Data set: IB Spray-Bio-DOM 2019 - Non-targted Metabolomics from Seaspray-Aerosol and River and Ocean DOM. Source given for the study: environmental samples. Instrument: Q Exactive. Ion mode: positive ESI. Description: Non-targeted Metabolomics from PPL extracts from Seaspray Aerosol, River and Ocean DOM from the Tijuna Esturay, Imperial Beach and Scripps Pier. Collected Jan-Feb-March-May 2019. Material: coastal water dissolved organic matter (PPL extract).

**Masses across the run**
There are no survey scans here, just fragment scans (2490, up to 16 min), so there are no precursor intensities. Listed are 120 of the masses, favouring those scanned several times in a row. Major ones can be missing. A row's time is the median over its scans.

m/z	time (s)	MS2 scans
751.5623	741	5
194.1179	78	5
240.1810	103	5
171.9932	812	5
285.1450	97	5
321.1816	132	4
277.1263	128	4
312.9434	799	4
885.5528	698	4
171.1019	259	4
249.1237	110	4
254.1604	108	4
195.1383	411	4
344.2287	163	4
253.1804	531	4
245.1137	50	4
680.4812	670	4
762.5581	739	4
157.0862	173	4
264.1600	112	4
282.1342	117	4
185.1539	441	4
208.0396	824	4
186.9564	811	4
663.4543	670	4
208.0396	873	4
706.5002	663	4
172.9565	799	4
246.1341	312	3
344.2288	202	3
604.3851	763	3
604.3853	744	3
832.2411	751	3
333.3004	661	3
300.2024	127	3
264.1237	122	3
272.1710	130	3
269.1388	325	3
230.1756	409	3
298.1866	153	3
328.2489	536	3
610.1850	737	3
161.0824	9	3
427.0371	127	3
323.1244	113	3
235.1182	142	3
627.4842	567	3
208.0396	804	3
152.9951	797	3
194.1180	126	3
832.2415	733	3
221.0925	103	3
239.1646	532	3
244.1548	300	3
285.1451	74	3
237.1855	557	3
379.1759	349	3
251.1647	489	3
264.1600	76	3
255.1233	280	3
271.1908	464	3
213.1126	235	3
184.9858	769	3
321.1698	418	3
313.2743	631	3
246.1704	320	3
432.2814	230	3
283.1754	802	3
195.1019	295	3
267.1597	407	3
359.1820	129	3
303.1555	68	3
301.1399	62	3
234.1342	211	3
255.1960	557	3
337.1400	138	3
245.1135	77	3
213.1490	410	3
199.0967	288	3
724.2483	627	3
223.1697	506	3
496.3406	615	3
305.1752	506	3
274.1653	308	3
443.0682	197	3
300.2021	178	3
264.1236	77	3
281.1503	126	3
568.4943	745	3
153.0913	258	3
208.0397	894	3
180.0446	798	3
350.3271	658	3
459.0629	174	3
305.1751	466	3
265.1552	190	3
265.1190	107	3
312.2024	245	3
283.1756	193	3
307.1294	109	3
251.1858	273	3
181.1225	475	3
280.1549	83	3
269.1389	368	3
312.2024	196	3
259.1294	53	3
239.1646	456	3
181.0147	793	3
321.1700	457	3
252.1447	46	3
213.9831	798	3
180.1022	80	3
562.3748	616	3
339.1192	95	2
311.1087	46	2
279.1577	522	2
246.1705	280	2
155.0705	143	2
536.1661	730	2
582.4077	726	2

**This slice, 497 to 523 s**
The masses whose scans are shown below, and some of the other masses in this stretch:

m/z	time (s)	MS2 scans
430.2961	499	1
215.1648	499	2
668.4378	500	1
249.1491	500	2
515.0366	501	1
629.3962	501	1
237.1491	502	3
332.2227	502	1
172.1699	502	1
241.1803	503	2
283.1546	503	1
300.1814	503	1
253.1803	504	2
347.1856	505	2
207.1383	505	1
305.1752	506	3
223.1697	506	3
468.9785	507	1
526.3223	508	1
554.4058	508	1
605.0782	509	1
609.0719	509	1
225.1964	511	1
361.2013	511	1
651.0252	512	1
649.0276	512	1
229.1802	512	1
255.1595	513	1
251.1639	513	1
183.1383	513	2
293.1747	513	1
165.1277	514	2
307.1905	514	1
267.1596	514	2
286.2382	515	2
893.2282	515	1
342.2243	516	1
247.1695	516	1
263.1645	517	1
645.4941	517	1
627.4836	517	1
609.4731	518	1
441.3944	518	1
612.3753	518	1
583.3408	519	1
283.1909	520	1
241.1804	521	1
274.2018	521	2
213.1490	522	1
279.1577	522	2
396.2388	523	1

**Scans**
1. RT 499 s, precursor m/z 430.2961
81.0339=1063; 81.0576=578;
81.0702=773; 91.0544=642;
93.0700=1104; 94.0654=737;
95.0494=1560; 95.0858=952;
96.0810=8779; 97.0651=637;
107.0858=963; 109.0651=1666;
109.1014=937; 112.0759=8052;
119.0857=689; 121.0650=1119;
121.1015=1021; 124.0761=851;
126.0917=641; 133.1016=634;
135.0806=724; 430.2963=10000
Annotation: The ion is C26H40NO4+.
Peak formulas, by exact mass: 81.0339 = C5H5O+; 81.0702 = C6H9+; 91.0544 = C7H7+; 93.0700 = C7H9+; 94.0654 = C6H8N+; 95.0494 = C6H7O+; 95.0858 = C7H11+; 96.0810 = C6H10N+; 97.0651 = C6H9O+; 107.0858 = C8H11+; 109.0651 = C7H9O+; 109.1014 = C8H13+; 112.0759 = C6H10NO+; 119.0857 = C9H11+; 121.0650 = C8H9O+; 124.0761 = C7H10NO+; 126.0917 = C7H12NO+; 133.1016 = C10H13+; 135.0806 = C9H11O+; 430.2963 = precursor

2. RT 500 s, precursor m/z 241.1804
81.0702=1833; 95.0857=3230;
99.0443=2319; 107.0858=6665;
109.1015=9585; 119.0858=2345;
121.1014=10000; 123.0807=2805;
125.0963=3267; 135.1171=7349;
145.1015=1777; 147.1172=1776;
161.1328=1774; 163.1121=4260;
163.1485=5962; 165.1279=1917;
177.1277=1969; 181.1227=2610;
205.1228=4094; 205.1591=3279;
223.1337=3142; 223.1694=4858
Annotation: Likely formula C14H24O3 ([M+H]+, ion C14H25O3+).
Peak formulas, by exact mass: 81.0702 = C6H9+; 95.0857 = C7H11+; 99.0443 = C5H7O2+; 107.0858 = C8H11+; 109.1015 = C8H13+; 119.0858 = C9H11+; 125.0963 = C8H13O+; 135.1171 = C10H15+; 145.1015 = C11H13+; 147.1172 = C11H15+; 161.1328 = C12H17+; 163.1121 = C11H15O+; 163.1485 = C12H19+ (C2H6O3 lost); 165.1279 = C11H17O+ (C3H8O2 lost); 177.1277 = C12H17O+; 181.1227 = C11H17O2+ (C3H8O lost); 205.1591 = C14H21O+ (2 H2O lost); 223.1694 = C14H23O2+ (H2O lost)

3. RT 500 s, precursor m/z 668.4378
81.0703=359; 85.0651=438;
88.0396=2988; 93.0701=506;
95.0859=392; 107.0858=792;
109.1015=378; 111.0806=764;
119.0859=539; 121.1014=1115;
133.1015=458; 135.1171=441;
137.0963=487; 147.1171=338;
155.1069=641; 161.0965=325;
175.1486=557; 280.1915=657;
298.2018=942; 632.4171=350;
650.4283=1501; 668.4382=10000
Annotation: The ion is C36H62NO10+.
Peak formulas, by exact mass: 81.0703 = C6H9+; 85.0651 = C5H9O+; 88.0396 = C3H6NO2+; 93.0701 = C7H9+; 95.0859 = C7H11+; 107.0858 = C8H11+; 109.1015 = C8H13+; 111.0806 = C7H11O+; 119.0859 = C9H11+; 133.1015 = C10H13+; 135.1171 = C10H15+; 137.0963 = C9H13O+; 147.1171 = C11H15+; 155.1069 = C9H15O2+; 161.0965 = C11H13O+; 175.1486 = C13H19+; 280.1915 = C16H26NO3+; 298.2018 = C16H28NO4+; 632.4171 = C36H58NO8+ (2 H2O lost); 650.4283 = C36H60NO9+ (H2O lost); 668.4382 = precursor

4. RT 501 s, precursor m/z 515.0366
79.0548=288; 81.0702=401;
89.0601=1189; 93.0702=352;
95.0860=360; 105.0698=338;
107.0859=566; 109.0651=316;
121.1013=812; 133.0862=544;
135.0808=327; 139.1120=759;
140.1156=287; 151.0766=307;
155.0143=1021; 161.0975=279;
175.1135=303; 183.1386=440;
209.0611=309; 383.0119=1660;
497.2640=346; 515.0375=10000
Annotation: Small ions: 139.1120 C9H15O+, 135.0808 C9H11O+, 133.0862 C6H13O3+, 109.0651 C7H9O+, 107.0859 C8H11+, 105.0698 C8H9+, 95.0860 C7H11+, 93.0702 C7H9+, 89.0601 C4H9O2+, 81.0702 C6H9+, 79.0548 C6H7+.

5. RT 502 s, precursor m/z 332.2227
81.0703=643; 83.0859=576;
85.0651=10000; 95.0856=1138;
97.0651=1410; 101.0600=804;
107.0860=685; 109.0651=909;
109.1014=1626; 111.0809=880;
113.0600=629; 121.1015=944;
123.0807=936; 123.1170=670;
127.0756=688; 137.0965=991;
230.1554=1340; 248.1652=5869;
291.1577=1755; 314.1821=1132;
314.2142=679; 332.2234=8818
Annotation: The ion is C20H30NO3+.
Peak formulas, by exact mass: 81.0703 = C6H9+; 83.0859 = C6H11+; 85.0651 = C5H9O+; 95.0856 = C7H11+; 97.0651 = C6H9O+; 101.0600 = C5H9O2+; 107.0860 = C8H11+; 109.0651 = C7H9O+; 109.1014 = C8H13+; 111.0809 = C7H11O+; 113.0600 = C6H9O2+; 123.1170 = C9H15+; 127.0756 = C7H11O2+; 137.0965 = C9H13O+; 230.1554 = C15H20NO+; 248.1652 = C15H22NO2+ (C5H8O lost); 332.2234 = precursor

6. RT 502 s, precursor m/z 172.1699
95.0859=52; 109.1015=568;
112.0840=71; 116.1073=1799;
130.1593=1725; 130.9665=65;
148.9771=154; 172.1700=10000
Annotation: Likely formula C10H21NO ([M+H]+, ion C10H22NO+).
Peak formulas, by exact mass: 109.1015 = C8H13+; 116.1073 = C6H14NO+ (C4H8 lost); 130.1593 = C8H20N+ (C2H2O lost); 172.1700 = precursor
Possible structures for C10H21NO [M+H]+ (probability): N,N-Dibutylacetamide, CCCCN(CCCC)C(C)=O (14%); none of these (86%)

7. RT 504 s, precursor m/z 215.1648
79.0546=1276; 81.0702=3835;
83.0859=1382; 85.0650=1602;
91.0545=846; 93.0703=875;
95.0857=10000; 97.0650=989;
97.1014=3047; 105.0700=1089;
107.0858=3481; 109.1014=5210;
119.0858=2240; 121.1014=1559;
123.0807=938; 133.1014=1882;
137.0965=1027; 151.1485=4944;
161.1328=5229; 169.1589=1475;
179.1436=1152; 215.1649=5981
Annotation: Level 3: related to the [M+H]+ ion of 3-Hydroxydecanoic acid, CCCCCCCC(O)CC(=O)O, with +C2H2 (+26.0157 Da). Ion C12H23O3+, neutral C12H22O3. The link is tentative.
Peak formulas, by exact mass: 79.0546 = C6H7+; 81.0702 = C6H9+; 83.0859 = C6H11+; 85.0650 = C5H9O+; 91.0545 = C7H7+; 93.0703 = C7H9+; 95.0857 = C7H11+; 97.0650 = C6H9O+; 97.1014 = C7H13+; 105.0700 = C8H9+; 107.0858 = C8H11+; 109.1014 = C8H13+; 119.0858 = C9H11+; 133.1014 = C10H13+; 137.0965 = C9H13O+; 161.1328 = C12H17+ (3 H2O lost); 179.1436 = C12H19O+ (2 H2O lost); 215.1649 = precursor

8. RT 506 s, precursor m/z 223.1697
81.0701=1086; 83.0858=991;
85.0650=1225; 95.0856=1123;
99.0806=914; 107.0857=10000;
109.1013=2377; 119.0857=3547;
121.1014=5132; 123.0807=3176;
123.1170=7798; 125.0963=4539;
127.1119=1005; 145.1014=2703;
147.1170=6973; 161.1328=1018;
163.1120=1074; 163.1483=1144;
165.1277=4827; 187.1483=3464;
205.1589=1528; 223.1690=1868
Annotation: Comes out with scan 2, and together they fit one molecule, C14H24O3, as [M+H]+ there and [M+H-H2O]+ here. That would make the ion C14H23O2+.
Peak formulas, by exact mass: 81.0701 = C6H9+; 83.0858 = C6H11+; 85.0650 = C5H9O+; 95.0856 = C7H11+; 99.0806 = C6H11O+; 107.0857 = C8H11+; 109.1013 = C8H13+; 119.0857 = C9H11+; 123.1170 = C9H15+; 125.0963 = C8H13O+ (C6H10O lost); 127.1119 = C8H15O+ (C6H8O lost); 145.1014 = C11H13+; 147.1170 = C11H15+ (C3H8O2 lost); 161.1328 = C12H17+ (C2H6O2 lost); 163.1120 = C11H15O+ (C3H8O lost); 163.1483 = C12H19+ (C2H4O2 lost); 165.1277 = C11H17O+ (C3H6O lost); 187.1483 = C14H19+ (2 H2O lost); 205.1589 = C14H21O+ (H2O lost); 223.1690 = precursor

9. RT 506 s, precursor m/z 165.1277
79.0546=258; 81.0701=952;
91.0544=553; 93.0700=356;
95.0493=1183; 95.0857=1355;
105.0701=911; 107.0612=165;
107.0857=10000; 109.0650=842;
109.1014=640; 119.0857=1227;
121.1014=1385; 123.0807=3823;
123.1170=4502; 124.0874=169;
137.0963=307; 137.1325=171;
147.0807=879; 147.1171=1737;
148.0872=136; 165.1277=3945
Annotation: The ion is C11H17O+.
Peak formulas, by exact mass: 81.0701 = C6H9+ (C5H8O lost); 91.0544 = C7H7+ (C4H10O lost); 95.0493 = C6H7O+ (C5H10 lost); 95.0857 = C7H11+ (C4H6O lost); 105.0701 = C8H9+ (C3H8O lost); 107.0857 = C8H11+ (C3H6O lost); 109.0650 = C7H9O+ (C4H8 lost); 109.1014 = C8H13+ (C3H4O lost); 119.0857 = C9H11+ (C2H6O lost); 123.1170 = C9H15+ (C2H2O lost); 147.1171 = C11H15+ (H2O lost); 165.1277 = precursor

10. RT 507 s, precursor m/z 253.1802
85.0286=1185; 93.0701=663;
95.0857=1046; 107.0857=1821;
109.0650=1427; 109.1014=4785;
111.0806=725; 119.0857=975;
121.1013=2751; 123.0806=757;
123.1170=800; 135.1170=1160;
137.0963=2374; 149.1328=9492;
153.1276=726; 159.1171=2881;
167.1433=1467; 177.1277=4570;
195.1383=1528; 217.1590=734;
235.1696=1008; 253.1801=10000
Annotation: Likely formula C15H24O3 ([M+H]+, ion C15H25O3+).
Peak formulas, by exact mass: 85.0286 = C4H5O2+; 93.0701 = C7H9+; 95.0857 = C7H11+; 107.0857 = C8H11+; 109.0650 = C7H9O+; 109.1014 = C8H13+; 111.0806 = C7H11O+; 119.0857 = C9H11+; 123.1170 = C9H15+; 135.1170 = C10H15+; 137.0963 = C9H13O+; 149.1328 = C11H17+; 153.1276 = C10H17O+; 159.1171 = C12H15+; 167.1433 = C11H19O+ (C4H6O2 lost); 177.1277 = C12H17O+ (C3H8O2 lost); 195.1383 = C12H19O2+ (C3H6O lost); 217.1590 = C15H21O+ (2 H2O lost); 235.1696 = C15H23O2+ (H2O lost); 253.1801 = precursor

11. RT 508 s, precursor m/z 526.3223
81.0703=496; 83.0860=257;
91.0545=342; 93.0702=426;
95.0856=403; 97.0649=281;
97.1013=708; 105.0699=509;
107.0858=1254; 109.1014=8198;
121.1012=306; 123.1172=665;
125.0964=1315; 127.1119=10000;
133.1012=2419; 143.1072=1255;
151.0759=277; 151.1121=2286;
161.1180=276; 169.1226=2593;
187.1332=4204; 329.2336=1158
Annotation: Likely formula C24H44O11 ([M+NH4]+, ion C24H48NO11+).
Peak formulas, by exact mass: 81.0703 = C6H9+; 93.0702 = C7H9+; 95.0856 = C7H11+; 97.1013 = C7H13+; 105.0699 = C8H9+; 107.0858 = C8H11+; 109.1014 = C8H13+; 123.1172 = C9H15+; 125.0964 = C8H13O+; 127.1119 = C8H15O+; 133.1012 = C10H13+; 143.1072 = C8H15O2+; 151.1121 = C10H15O+; 169.1226 = C10H17O2+; 187.1332 = C10H19O3+; 329.2336 = C18H33O5+

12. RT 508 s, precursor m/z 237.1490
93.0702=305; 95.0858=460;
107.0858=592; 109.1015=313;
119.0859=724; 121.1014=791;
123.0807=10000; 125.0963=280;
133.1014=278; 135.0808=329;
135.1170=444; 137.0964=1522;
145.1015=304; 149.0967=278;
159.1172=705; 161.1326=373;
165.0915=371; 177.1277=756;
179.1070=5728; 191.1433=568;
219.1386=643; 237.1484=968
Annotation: The ion is C14H21O3+.
Peak formulas, by exact mass: 95.0858 = C7H11+; 107.0858 = C8H11+; 119.0859 = C9H11+; 135.1170 = C10H15+; 137.0964 = C9H13O+; 159.1172 = C12H15+ (C2H6O3 lost); 177.1277 = C12H17O+ (C2H4O2 lost); 179.1070 = C11H15O2+ (C3H6O lost); 191.1433 = C13H19O+ (CH2O2 lost); 219.1386 = C14H19O2+ (H2O lost); 237.1484 = precursor
Possible structures for C14H20O3 [M+H]+ (probability): CC(=O)C=C(C)C12OOC(C=C1C)CC2(C)C (19%); CC(=O)C=C(C)C12OC1(C)C1OC1CC2(C)C (5%); none of these (76%)

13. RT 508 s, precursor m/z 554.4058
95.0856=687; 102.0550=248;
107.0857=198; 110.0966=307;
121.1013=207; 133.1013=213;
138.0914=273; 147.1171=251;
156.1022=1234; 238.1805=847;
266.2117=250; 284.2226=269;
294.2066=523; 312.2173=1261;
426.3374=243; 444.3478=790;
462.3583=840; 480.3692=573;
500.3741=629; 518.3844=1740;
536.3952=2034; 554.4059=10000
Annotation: The ion is C31H56NO7+.
Peak formulas, by exact mass: 95.0856 = C7H11+; 102.0550 = C4H8NO2+; 107.0857 = C8H11+; 110.0966 = C7H12N+; 133.1013 = C10H13+; 138.0914 = C8H12NO+; 147.1171 = C11H15+; 156.1022 = C8H14NO2+; 238.1805 = C14H24NO2+; 266.2117 = C16H28NO2+; 284.2226 = C16H30NO3+; 294.2066 = C17H28NO3+; 312.2173 = C17H30NO4+; 426.3374 = C28H44NO2+; 444.3478 = C28H46NO3+; 462.3583 = C28H48NO4+ (C3H8O3 lost); 480.3692 = C28H50NO5+ (C3H6O2 lost); 500.3741 = C31H50NO4+ (3 H2O lost); 518.3844 = C31H52NO5+ (2 H2O lost); 536.3952 = C31H54NO6+ (H2O lost); 554.4059 = precursor

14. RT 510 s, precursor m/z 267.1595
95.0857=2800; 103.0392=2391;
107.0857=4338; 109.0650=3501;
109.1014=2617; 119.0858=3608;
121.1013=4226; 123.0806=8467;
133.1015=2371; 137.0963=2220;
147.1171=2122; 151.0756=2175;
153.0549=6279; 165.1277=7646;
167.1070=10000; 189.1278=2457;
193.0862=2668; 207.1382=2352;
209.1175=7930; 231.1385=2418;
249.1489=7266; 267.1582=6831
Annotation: The ion is C15H23O4+.
Peak formulas, by exact mass: 95.0857 = C7H11+; 103.0392 = C4H7O3+; 107.0857 = C8H11+; 109.0650 = C7H9O+; 109.1014 = C8H13+; 119.0858 = C9H11+; 133.1015 = C10H13+; 137.0963 = C9H13O+; 147.1171 = C11H15+; 151.0756 = C9H11O2+; 153.0549 = C8H9O3+; 165.1277 = C11H17O+; 167.1070 = C10H15O2+; 189.1278 = C13H17O+ (C2H6O3 lost); 193.0862 = C11H13O3+ (C4H10O lost); 207.1382 = C13H19O2+ (C2H4O2 lost); 209.1175 = C12H17O3+ (C3H6O lost); 231.1385 = C15H19O2+ (2 H2O lost); 249.1489 = C15H21O3+ (H2O lost); 267.1582 = precursor

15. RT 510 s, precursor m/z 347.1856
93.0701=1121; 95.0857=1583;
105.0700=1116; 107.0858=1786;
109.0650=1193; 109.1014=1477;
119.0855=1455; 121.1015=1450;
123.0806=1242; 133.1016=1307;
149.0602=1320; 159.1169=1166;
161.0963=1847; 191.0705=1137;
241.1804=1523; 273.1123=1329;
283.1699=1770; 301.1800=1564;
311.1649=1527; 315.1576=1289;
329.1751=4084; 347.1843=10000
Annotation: The ion is C20H27O5+.
Peak formulas, by exact mass: 93.0701 = C7H9+; 95.0857 = C7H11+; 105.0700 = C8H9+; 107.0858 = C8H11+; 109.0650 = C7H9O+; 109.1014 = C8H13+; 119.0855 = C9H11+; 133.1016 = C10H13+; 149.0602 = C9H9O2+; 159.1169 = C12H15+; 161.0963 = C11H13O+; 191.0705 = C11H11O3+; 273.1123 = C16H17O4+ (C4H10O lost); 283.1699 = C19H23O2+ (CH2O2 + H2O lost); 301.1800 = C19H25O3+ (CH2O2 lost); 311.1649 = C20H23O3+ (2 H2O lost); 329.1751 = C20H25O4+ (H2O lost); 347.1843 = precursor

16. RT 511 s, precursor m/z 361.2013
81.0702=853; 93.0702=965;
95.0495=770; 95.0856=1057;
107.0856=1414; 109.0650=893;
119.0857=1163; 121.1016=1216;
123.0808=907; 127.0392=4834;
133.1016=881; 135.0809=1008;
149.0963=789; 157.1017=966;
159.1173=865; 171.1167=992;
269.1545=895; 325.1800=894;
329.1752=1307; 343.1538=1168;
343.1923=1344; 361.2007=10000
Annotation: The ion is C21H29O5+.
Peak formulas, by exact mass: 81.0702 = C6H9+; 93.0702 = C7H9+; 95.0495 = C6H7O+; 95.0856 = C7H11+; 107.0856 = C8H11+; 109.0650 = C7H9O+; 119.0857 = C9H11+; 127.0392 = C6H7O3+; 133.1016 = C10H13+; 135.0809 = C9H11O+; 149.0963 = C10H13O+; 157.1017 = C12H13+; 159.1173 = C12H15+; 171.1167 = C13H15+; 269.1545 = C18H21O2+ (C3H8O3 lost); 325.1800 = C21H25O3+ (2 H2O lost); 329.1752 = C20H25O4+ (CH4O lost); 361.2007 = precursor

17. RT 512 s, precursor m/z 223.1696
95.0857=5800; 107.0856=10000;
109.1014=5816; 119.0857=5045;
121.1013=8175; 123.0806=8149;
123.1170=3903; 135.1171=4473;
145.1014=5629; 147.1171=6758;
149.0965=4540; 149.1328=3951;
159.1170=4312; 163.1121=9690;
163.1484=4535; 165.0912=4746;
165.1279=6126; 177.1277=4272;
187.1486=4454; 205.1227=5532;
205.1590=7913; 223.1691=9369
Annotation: Appears at about the same time as scan 2, and together they fit one molecule, C14H24O3, as [M+H]+ there and [M+H-H2O]+ here. That would make the ion C14H23O2+.
Peak formulas, by exact mass: 95.0857 = C7H11+; 107.0856 = C8H11+; 109.1014 = C8H13+; 119.0857 = C9H11+; 123.1170 = C9H15+; 135.1171 = C10H15+ (C4H8O2 lost); 145.1014 = C11H13+; 147.1171 = C11H15+ (C3H8O2 lost); 149.0965 = C10H13O+ (C4H10O lost); 149.1328 = C11H17+ (C3H6O2 lost); 159.1170 = C12H15+; 163.1121 = C11H15O+ (C3H8O lost); 163.1484 = C12H19+ (C2H4O2 lost); 165.0912 = C10H13O2+ (C4H10 lost); 165.1279 = C11H17O+ (C3H6O lost); 177.1277 = C12H17O+ (C2H6O lost); 187.1486 = C14H19+ (2 H2O lost); 205.1590 = C14H21O+ (H2O lost); 223.1691 = precursor

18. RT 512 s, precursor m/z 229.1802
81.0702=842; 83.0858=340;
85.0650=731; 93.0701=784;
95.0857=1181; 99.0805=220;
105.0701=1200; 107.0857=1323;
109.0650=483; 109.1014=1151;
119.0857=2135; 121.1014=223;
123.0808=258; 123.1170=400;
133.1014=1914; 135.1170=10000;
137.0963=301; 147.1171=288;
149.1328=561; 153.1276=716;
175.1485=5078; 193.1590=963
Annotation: The ion is C13H25O3+.
Peak formulas, by exact mass: 81.0702 = C6H9+; 85.0650 = C5H9O+; 93.0701 = C7H9+; 95.0857 = C7H11+; 105.0701 = C8H9+; 107.0857 = C8H11+; 109.0650 = C7H9O+; 109.1014 = C8H13+; 119.0857 = C9H11+; 123.1170 = C9H15+; 133.1014 = C10H13+; 135.1170 = C10H15+; 149.1328 = C11H17+; 153.1276 = C10H17O+ (C3H8O2 lost); 175.1485 = C13H19+ (3 H2O lost); 193.1590 = C13H21O+ (2 H2O lost)

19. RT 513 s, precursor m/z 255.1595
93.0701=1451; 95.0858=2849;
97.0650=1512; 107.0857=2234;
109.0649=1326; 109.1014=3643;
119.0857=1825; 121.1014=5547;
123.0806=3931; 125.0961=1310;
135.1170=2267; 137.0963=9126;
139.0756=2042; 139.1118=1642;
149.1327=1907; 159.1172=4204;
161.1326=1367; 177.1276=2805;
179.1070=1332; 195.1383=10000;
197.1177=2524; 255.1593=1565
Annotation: The ion is C14H23O4+.
Peak formulas, by exact mass: 93.0701 = C7H9+; 95.0858 = C7H11+; 97.0650 = C6H9O+; 107.0857 = C8H11+; 109.0649 = C7H9O+; 109.1014 = C8H13+; 119.0857 = C9H11+; 125.0961 = C8H13O+; 135.1170 = C10H15+; 137.0963 = C9H13O+; 139.0756 = C8H11O2+; 139.1118 = C9H15O+; 149.1327 = C11H17+; 159.1172 = C12H15+; 161.1326 = C12H17+ (C2H6O4 lost); 177.1276 = C12H17O+ (C2H6O3 lost); 179.1070 = C11H15O2+ (C3H8O2 lost); 195.1383 = C12H19O2+ (C2H4O2 lost); 197.1177 = C11H17O3+ (C3H6O lost); 255.1593 = precursor

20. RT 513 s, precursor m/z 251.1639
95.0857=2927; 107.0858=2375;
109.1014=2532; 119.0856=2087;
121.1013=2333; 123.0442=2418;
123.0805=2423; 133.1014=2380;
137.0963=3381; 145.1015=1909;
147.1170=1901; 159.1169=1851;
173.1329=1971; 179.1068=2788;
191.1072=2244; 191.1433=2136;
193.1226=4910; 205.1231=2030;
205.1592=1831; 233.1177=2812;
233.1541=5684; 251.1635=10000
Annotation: The ion is C15H23O3+.
Peak formulas, by exact mass: 95.0857 = C7H11+; 107.0858 = C8H11+; 109.1014 = C8H13+; 119.0856 = C9H11+; 123.0442 = C7H7O2+; 133.1014 = C10H13+; 137.0963 = C9H13O+; 145.1015 = C11H13+; 147.1170 = C11H15+; 159.1169 = C12H15+ (C3H8O3 lost); 173.1329 = C13H17+ (C2H6O3 lost); 179.1068 = C11H15O2+ (C4H8O lost); 191.1072 = C12H15O2+ (C3H8O lost); 191.1433 = C13H19O+ (C2H4O2 lost); 193.1226 = C12H17O2+ (C3H6O lost); 205.1231 = C13H17O2+ (C2H6O lost); 205.1592 = C14H21O+ (CH2O2 lost); 233.1541 = C15H21O2+ (H2O lost); 251.1635 = precursor

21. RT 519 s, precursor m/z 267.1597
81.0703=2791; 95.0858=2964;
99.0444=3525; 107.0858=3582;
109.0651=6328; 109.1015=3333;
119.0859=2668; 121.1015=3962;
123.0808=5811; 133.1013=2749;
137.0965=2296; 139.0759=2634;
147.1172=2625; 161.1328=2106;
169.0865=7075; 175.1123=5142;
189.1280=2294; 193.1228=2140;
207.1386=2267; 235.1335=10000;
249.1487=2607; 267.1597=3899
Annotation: The ion is C15H23O4+.
Peak formulas, by exact mass: 81.0703 = C6H9+; 95.0858 = C7H11+; 99.0444 = C5H7O2+; 107.0858 = C8H11+; 109.0651 = C7H9O+; 109.1015 = C8H13+; 119.0859 = C9H11+; 133.1013 = C10H13+; 137.0965 = C9H13O+; 139.0759 = C8H11O2+; 147.1172 = C11H15+; 161.1328 = C12H17+; 169.0865 = C9H13O3+ (C6H10O lost); 175.1123 = C12H15O+ (C3H8O3 lost); 189.1280 = C13H17O+ (C2H6O3 lost); 193.1228 = C12H17O2+ (C3H6O2 lost); 207.1386 = C13H19O2+ (C2H4O2 lost); 235.1335 = C14H19O3+ (CH4O lost); 249.1487 = C15H21O3+ (H2O lost); 267.1597 = precursor

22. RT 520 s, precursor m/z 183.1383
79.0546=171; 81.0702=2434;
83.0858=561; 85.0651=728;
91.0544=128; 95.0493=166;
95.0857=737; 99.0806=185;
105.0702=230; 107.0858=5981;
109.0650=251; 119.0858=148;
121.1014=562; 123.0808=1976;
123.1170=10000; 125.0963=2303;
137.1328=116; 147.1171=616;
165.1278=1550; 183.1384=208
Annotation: The ion is C11H19O2+.
Peak formulas, by exact mass: 81.0702 = C6H9+; 83.0858 = C6H11+; 85.0651 = C5H9O+ (C6H10O lost); 95.0857 = C7H11+ (C4H8O2 lost); 107.0858 = C8H11+ (C3H8O2 lost); 123.1170 = C9H15+ (C2H4O2 lost); 125.0963 = C8H13O+ (C3H6O lost); 147.1171 = C11H15+ (2 H2O lost); 165.1278 = C11H17O+ (H2O lost); 183.1384 = precursor

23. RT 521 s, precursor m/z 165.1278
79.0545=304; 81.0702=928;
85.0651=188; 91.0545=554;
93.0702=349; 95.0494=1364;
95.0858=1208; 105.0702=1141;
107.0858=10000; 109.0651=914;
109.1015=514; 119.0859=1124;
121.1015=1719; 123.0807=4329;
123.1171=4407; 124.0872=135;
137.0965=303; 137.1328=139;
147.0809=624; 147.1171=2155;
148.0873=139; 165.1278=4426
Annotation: The ion is C11H17O+.
Peak formulas, by exact mass: 81.0702 = C6H9+ (C5H8O lost); 91.0545 = C7H7+ (C4H10O lost); 95.0494 = C6H7O+ (C5H10 lost); 95.0858 = C7H11+ (C4H6O lost); 105.0702 = C8H9+ (C3H8O lost); 107.0858 = C8H11+ (C3H6O lost); 109.0651 = C7H9O+ (C4H8 lost); 109.1015 = C8H13+ (C3H4O lost); 119.0859 = C9H11+ (C2H6O lost); 123.1171 = C9H15+ (C2H2O lost); 147.1171 = C11H15+ (H2O lost); 165.1278 = precursor

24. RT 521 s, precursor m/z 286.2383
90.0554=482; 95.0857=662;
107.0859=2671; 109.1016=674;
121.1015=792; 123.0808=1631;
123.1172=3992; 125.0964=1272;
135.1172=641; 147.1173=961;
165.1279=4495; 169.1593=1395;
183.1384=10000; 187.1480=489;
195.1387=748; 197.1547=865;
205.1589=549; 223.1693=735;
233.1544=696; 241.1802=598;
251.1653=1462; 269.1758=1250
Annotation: The ion is C16H32NO3+.
Peak formulas, by exact mass: 95.0857 = C7H11+; 107.0859 = C8H11+; 109.1016 = C8H13+; 123.1172 = C9H15+; 125.0964 = C8H13O+; 135.1172 = C10H15+; 147.1173 = C11H15+; 169.1593 = C11H21O+; 183.1384 = C11H19O2+; 187.1480 = C14H19+; 197.1547 = C12H21O2+ (C4H11NO lost); 205.1589 = C14H21O+; 223.1693 = C14H23O2+; 241.1802 = C14H25O3+ (C2H7N lost)

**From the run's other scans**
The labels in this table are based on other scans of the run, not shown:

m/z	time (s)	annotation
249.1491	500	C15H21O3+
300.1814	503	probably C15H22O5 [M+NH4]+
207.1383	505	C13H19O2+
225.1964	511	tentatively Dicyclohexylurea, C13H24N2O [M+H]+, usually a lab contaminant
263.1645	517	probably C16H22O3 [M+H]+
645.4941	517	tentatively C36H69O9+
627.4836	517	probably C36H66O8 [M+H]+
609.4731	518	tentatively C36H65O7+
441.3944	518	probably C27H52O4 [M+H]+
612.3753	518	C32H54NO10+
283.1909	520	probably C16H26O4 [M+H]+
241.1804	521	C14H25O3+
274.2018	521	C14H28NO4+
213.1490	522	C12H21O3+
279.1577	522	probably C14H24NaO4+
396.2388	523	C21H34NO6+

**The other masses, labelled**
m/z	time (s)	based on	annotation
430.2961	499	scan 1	C26H40NO4+
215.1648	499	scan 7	probably C12H22O3 [M+H]+
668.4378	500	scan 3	C36H62NO10+
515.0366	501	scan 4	unknown
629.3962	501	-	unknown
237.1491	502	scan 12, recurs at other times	C14H21O3+ (perhaps background, or a peak's tail)
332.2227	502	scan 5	C20H30NO3+
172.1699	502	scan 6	probably C10H21NO [M+H]+
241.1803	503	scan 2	probably C14H24O3 [M+H]+
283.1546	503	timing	probably [M+H]+ of the molecule that gives 300.1814 (C15H22O5)
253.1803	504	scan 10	probably C15H24O3 [M+H]+
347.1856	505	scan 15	C20H27O5+
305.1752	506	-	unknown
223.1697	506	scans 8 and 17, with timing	probably [M+H-H2O]+ of the molecule that gives 241.1803 (C14H24O3)
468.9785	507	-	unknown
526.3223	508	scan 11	probably C24H44O11 [M+NH4]+
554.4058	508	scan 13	C31H56NO7+
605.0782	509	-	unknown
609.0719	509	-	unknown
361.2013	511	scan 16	C21H29O5+
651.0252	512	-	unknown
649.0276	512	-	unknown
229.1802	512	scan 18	C13H25O3+
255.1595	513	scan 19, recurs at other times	C14H23O4+ (perhaps background, or a peak's tail)
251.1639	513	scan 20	C15H23O3+
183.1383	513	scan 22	C11H19O2+
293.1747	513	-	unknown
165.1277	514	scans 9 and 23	C11H17O+
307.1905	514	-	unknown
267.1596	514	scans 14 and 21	C15H23O4+
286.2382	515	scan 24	C16H32NO3+
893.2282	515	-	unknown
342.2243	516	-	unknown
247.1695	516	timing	probably [M+H-2H2O]+ of the molecule that gives 283.1909 (C16H26O4)
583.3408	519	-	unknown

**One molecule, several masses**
- At 503 s, 2 masses probably come from one molecule, C14H24O3: 241.1803 [M+H]+ and 223.1697 [M+H-H2O]+.
- At 503 s, 2 masses probably come from one molecule, C15H22O5: 300.1814 [M+NH4]+ and 283.1546 [M+H]+.
- At 520 s, 2 masses probably come from one molecule, C16H26O4: 283.1909 [M+H]+ and 247.1695 [M+H-2H2O]+.